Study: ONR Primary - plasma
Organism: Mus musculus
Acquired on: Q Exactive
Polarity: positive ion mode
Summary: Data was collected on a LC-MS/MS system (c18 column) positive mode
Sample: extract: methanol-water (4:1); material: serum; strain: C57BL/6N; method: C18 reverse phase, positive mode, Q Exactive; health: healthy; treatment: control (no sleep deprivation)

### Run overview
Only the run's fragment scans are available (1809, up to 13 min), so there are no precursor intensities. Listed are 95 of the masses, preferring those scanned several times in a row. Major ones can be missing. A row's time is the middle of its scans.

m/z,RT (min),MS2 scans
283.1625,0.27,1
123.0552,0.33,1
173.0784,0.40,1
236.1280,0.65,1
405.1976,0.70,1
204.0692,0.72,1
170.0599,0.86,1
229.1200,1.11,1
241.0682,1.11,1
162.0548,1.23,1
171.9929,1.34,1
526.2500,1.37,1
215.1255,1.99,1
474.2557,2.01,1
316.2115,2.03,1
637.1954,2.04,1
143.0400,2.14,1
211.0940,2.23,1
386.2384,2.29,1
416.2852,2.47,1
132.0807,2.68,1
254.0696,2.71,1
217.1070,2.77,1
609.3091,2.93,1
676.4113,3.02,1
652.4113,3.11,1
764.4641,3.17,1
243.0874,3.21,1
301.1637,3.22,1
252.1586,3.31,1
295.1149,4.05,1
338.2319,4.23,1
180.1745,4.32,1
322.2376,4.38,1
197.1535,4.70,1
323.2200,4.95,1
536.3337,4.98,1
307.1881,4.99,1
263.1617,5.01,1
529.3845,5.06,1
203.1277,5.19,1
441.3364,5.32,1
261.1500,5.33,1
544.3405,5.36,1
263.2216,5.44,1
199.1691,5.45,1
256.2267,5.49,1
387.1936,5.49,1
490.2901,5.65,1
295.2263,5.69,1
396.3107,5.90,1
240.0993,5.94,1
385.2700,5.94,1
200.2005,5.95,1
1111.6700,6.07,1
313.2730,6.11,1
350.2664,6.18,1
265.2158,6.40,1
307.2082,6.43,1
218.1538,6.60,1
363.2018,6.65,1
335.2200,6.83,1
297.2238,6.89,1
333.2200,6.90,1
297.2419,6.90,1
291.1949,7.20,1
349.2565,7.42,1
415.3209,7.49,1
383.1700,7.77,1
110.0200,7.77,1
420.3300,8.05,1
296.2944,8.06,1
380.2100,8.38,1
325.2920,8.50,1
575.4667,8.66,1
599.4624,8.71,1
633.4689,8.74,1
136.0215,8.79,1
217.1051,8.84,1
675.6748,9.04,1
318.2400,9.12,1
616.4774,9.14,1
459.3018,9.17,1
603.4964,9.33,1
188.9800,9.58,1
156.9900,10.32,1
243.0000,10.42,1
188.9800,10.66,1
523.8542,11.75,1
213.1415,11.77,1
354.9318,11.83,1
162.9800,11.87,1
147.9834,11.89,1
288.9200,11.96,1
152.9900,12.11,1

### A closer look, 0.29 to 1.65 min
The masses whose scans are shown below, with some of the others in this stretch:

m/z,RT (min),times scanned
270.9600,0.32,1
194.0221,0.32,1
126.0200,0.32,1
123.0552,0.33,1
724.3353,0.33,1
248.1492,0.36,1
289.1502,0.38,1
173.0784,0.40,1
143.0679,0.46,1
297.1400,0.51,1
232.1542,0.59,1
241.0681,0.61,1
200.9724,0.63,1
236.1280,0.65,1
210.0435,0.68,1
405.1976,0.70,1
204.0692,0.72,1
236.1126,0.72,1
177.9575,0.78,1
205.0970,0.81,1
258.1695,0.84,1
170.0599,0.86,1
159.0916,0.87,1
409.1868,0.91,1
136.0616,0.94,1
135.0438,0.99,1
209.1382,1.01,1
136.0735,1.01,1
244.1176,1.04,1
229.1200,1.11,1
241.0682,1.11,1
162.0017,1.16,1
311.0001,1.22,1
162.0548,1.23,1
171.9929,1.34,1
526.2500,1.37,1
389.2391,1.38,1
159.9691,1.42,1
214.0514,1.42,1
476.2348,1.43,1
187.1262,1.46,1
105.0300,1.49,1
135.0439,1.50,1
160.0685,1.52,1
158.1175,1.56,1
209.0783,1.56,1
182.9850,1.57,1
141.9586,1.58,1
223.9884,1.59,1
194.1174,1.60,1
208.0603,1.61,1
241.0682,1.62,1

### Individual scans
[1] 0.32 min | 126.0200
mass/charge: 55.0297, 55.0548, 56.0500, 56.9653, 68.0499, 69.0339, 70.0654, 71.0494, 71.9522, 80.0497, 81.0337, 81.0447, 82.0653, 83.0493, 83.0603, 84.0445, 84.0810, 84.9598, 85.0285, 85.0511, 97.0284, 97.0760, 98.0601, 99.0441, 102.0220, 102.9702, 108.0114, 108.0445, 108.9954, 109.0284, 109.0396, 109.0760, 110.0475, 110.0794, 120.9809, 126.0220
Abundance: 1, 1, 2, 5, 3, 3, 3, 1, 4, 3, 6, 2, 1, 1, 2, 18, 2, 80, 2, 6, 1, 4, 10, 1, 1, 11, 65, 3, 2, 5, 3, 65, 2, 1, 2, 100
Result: C2H8NO3S+; most likely C2H7NO3S as [M+H]+. No structure assigned.

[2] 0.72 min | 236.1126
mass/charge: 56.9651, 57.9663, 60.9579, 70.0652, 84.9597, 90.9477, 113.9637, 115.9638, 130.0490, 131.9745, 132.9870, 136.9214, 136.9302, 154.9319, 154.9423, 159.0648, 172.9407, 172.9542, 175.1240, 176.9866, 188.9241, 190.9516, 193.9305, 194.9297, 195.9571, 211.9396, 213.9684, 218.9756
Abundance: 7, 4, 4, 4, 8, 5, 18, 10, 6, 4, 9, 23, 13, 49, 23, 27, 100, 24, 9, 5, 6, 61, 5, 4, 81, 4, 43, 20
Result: Likely inorganic or metal-containing ion. (p = 0.80)

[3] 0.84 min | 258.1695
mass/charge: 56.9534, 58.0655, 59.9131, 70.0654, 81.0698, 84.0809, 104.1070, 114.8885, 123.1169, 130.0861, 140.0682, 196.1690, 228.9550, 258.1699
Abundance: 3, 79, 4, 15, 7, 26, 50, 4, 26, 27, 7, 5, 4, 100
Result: C13H24NO4+; most likely C13H23NO4 as [M+H]+. No structure assigned. (p = 0.89).
Chance of each structure for C13H23NO4 [M+H]+: 4-oxo-4-(2,2,6,6-tetramethylpiperidin-4-yl)oxybutanoic acid, CC1(C)CC(OC(=O)CCC(=O)O)CC(C)(C)N1: 0.45 | COC(=O)CC(=O)OC1CC(C)(C)NC(C)(C)C1: 0.16 | other: 0.39
Peaks: m/z 258.1699 C13H24NO4+ precursor | m/z 196.1690 C12H22NO+ loss of CH2O3 | m/z 130.0861 C6H12NO2+ | m/z 123.1169 C9H15+ | m/z 104.1070 C5H14NO+ | m/z 84.0809 C5H10N+ | m/z 81.0698 C6H9+ | m/z 70.0654 C4H8N+ | m/z 58.0655 C3H8N+

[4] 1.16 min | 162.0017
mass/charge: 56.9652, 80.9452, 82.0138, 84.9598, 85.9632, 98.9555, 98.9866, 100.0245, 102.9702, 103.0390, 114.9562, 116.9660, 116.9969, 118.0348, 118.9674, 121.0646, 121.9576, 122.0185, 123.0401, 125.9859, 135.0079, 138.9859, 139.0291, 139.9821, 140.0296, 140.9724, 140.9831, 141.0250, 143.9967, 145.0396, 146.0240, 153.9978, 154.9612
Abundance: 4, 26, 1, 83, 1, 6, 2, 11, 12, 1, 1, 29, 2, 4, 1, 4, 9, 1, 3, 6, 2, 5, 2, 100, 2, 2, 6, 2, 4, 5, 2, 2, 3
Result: Likely inorganic or metal-containing ion. (p = 0.80)

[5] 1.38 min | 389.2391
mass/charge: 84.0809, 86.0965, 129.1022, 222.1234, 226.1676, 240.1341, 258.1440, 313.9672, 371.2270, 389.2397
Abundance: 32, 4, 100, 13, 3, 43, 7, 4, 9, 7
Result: [M+H]+ of C17H32N4O6; a weak lead is Glu-Lys-Leu, CC(C)CC(NC(=O)C(CCCCN)NC(=O)C(N)CCC(=O)O)C(=O)O or something close to it. (p = 0.50). Likely class: Polypeptides.
Chance of each structure for C17H32N4O6 [M+H]+: Glu-Lys-Leu, CC(C)CC(NC(=O)C(CCCCN)NC(=O)C(N)CCC(=O)O)C(=O)O: 0.14 | Glu-Lys-Ile, CCC(C)C(NC(=O)C(CCCCN)NC(=O)C(N)CCC(=O)O)C(=O)O: 0.05 | other: 0.81
Peaks: m/z 389.2397 C17H33N4O6+ precursor | m/z 258.1440 C11H20N3O4+ | m/z 240.1341 C11H18N3O3+ | m/z 129.1022 C6H13N2O+ | m/z 86.0965 C5H12N+ | m/z 84.0809 C5H10N+

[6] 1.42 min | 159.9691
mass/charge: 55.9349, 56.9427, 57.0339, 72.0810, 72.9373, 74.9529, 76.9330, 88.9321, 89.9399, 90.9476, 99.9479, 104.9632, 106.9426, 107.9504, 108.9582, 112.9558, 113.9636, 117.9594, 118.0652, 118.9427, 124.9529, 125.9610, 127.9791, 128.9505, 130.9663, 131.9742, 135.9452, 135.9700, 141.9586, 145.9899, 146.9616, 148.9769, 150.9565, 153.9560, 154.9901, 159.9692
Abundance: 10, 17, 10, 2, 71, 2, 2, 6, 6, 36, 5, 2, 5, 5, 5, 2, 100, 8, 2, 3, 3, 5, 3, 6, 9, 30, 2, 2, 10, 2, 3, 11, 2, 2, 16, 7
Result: Likely inorganic or metal-containing ion. (p = 0.80)

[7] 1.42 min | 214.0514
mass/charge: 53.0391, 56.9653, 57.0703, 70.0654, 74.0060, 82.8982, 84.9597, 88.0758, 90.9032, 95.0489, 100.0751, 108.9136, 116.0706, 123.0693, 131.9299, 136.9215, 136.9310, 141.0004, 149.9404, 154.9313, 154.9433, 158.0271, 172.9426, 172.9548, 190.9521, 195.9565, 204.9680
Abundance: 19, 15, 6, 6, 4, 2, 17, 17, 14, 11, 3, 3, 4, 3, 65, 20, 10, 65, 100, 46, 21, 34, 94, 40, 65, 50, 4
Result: Likely metal adduct ion. (p = 0.78)

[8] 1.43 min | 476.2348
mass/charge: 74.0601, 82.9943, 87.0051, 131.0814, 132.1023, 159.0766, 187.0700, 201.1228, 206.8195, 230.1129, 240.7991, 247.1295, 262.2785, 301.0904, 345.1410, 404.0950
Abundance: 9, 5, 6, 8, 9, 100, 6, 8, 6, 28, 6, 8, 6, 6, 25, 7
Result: By mass alone: 159.0766 C6H11N2O3+, 132.1023 C6H14NO2+, 131.0814 C5H11N2O2+, 74.0601 C3H8NO+.

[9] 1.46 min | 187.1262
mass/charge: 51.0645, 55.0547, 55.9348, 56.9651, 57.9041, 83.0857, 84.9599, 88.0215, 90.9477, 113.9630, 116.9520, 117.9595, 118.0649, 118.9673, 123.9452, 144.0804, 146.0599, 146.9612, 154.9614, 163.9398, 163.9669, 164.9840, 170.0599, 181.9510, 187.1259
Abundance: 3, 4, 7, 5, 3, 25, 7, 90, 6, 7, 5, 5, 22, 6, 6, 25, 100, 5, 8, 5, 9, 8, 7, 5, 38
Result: Tentative composition C9H19N2S+. The call may need more than this one scan.

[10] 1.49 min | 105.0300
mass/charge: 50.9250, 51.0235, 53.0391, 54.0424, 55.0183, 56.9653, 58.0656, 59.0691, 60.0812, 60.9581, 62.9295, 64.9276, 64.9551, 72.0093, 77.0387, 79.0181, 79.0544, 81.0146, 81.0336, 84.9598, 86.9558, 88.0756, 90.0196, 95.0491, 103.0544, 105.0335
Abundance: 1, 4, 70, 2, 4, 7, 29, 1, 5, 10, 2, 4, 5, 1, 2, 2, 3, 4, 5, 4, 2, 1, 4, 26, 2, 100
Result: By mass alone: 81.0336 C5H5O+, 55.0183 C3H3O+, 53.0391 C4H5+, 51.0235 C4H3+.

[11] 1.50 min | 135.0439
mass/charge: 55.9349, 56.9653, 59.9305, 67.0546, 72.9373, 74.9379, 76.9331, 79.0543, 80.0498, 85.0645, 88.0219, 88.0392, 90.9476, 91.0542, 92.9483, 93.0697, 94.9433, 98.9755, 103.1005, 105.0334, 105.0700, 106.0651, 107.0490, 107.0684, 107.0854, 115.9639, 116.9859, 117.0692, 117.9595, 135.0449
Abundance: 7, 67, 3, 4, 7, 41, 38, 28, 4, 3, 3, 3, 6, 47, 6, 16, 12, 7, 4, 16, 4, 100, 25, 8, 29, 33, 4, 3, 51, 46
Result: Tentative composition C8H7O2+. The call may need more than this one scan.

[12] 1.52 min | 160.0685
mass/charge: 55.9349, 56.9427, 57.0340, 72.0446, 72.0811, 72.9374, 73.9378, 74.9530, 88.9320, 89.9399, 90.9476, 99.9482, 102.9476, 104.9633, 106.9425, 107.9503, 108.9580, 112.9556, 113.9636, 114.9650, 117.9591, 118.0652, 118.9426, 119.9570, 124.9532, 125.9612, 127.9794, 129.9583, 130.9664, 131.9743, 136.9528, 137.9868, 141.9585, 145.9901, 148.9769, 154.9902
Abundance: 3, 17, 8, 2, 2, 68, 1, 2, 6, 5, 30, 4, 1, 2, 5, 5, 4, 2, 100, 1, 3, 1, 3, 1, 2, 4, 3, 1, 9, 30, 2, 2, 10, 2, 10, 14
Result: Likely inorganic or metal-containing ion. (p = 0.80)

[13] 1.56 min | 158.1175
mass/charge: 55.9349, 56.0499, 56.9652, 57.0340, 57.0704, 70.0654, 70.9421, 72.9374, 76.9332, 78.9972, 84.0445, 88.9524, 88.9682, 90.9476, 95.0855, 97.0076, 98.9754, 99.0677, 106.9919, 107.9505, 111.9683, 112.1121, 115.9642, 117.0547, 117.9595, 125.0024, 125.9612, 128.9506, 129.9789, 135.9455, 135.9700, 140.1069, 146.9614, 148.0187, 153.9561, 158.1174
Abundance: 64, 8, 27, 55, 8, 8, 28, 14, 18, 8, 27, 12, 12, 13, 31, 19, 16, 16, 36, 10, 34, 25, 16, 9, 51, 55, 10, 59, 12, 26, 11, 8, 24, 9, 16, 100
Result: Tentative composition C8H16NO2+. Some main peaks are unassigned, so the spectrum may be mixed.

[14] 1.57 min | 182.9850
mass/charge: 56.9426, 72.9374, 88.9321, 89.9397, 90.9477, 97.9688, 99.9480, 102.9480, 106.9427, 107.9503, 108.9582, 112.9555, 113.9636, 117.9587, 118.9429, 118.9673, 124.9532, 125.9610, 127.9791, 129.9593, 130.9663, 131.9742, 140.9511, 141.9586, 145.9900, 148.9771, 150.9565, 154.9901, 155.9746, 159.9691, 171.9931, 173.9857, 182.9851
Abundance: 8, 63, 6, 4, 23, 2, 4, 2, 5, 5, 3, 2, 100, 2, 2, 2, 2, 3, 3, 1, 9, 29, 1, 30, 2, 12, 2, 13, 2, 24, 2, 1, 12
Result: Likely inorganic or metal-containing ion. (p = 0.80)

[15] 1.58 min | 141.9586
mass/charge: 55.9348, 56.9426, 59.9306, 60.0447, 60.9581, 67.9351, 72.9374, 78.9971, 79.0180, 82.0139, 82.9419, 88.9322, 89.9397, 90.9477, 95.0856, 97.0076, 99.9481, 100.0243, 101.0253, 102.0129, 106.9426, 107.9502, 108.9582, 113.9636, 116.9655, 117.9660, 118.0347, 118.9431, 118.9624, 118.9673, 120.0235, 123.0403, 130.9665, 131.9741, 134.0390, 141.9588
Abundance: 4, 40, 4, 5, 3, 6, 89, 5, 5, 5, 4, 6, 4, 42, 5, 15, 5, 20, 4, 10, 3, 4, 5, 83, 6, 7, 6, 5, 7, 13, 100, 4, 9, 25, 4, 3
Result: Likely inorganic or metal-containing ion. (p = 0.80)

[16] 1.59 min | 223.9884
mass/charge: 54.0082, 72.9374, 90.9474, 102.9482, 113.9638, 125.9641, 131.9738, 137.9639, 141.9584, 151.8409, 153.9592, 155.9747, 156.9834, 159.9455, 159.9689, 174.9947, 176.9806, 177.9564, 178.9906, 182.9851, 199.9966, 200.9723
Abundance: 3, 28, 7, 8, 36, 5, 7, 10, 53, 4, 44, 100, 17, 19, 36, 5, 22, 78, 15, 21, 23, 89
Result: Likely inorganic or metal-containing ion. (p = 0.80)

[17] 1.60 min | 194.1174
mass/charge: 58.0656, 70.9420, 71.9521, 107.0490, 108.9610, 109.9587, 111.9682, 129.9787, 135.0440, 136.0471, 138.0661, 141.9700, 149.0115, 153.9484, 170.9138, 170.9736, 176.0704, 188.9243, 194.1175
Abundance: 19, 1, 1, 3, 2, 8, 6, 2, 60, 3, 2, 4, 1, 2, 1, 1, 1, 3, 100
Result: C11H16NO2+; most likely C11H15NO2 as [M+H]+. No structure assigned. This scan alone may not settle the call. (p = 0.84).
Peaks: m/z 194.1175 C11H16NO2+ precursor | m/z 135.0440 C8H7O2+ loss of C3H9N | m/z 107.0490 C7H7O+ loss of C4H9NO | m/z 58.0656 C3H8N+

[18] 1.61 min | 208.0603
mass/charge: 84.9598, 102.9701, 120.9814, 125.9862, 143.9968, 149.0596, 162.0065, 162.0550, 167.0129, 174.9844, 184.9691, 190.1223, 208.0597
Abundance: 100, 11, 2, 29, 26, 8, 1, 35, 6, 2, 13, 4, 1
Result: Tentative composition C10H10NO4+. Another ion of the same compound would help confirm this. Some main peaks are unassigned, so the spectrum may be mixed.

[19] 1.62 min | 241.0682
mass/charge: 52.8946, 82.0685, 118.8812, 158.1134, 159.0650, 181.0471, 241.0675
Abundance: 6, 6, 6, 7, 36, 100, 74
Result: [M+Na]+ of C9H14O6; best candidate, uncertain: triacetin, CC(=O)OCC(COC(C)=O)OC(C)=O. (p = 0.57).
Chance of each structure for C9H14O6 [M+Na]+: triacetin, CC(=O)OCC(COC(C)=O)OC(C)=O: 0.57 | dimethyl 3-acetyloxypentanedioate, COC(=O)CC(CC(=O)OC)OC(C)=O: 0.04 | other: 0.39
Peaks: m/z 241.0675 C9H14NaO6+ precursor | m/z 181.0471 C7H10NaO4+ loss of C2H4O2 | m/z 159.0650 C7H11O4+ loss of C2H3NaO2

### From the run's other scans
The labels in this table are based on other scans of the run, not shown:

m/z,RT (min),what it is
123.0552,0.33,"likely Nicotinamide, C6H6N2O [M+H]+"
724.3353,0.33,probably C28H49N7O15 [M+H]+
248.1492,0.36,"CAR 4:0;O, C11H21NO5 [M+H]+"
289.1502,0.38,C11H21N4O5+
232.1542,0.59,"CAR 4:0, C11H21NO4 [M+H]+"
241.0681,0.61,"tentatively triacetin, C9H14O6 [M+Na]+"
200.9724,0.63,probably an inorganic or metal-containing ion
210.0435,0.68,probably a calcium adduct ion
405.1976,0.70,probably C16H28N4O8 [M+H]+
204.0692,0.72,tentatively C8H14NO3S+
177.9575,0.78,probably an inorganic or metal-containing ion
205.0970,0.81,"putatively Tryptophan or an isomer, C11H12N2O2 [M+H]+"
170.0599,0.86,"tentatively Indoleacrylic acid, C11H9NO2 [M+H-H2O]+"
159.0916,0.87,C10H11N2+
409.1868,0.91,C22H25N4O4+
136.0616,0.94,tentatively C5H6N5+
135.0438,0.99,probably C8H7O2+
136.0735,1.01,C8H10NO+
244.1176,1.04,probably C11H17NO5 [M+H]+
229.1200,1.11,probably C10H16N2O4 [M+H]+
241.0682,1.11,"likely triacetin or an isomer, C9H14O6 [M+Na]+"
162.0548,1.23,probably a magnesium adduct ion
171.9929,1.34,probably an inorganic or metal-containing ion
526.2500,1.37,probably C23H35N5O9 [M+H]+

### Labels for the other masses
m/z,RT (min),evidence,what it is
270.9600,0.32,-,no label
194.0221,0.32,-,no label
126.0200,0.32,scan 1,probably C2H7NO3S [M+H]+
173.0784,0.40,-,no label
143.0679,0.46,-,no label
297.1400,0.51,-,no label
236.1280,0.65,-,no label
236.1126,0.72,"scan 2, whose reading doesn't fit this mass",no label
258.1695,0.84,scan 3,probably C13H23NO4 [M+H]+
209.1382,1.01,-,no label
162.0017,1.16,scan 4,probably an inorganic or metal-containing ion
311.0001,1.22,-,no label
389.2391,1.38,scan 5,"tentatively Glu-Lys-Leu or an isomer, C17H32N4O6 [M+H]+"
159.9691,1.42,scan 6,probably an inorganic or metal-containing ion
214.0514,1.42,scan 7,probably a metal adduct ion
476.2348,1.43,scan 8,no label
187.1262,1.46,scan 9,tentatively C9H19N2S+
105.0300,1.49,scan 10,no label
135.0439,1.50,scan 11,tentatively C8H7O2+
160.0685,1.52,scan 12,probably an inorganic or metal-containing ion
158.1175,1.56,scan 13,tentatively C8H16NO2+ (the spectrum may be mixed)
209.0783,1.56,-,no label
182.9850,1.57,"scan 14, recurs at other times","probably an inorganic or metal-containing ion (perhaps background, or a peak's tail)"
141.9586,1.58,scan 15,probably an inorganic or metal-containing ion
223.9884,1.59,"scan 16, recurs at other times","probably an inorganic or metal-containing ion (perhaps background, or a peak's tail)"
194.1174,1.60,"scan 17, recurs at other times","probably C11H15NO2 [M+H]+ (perhaps background, or a peak's tail)"
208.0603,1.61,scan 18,tentatively C10H10NO4+ (the spectrum may be mixed)
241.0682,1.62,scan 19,"tentatively triacetin, C9H14O6 [M+Na]+"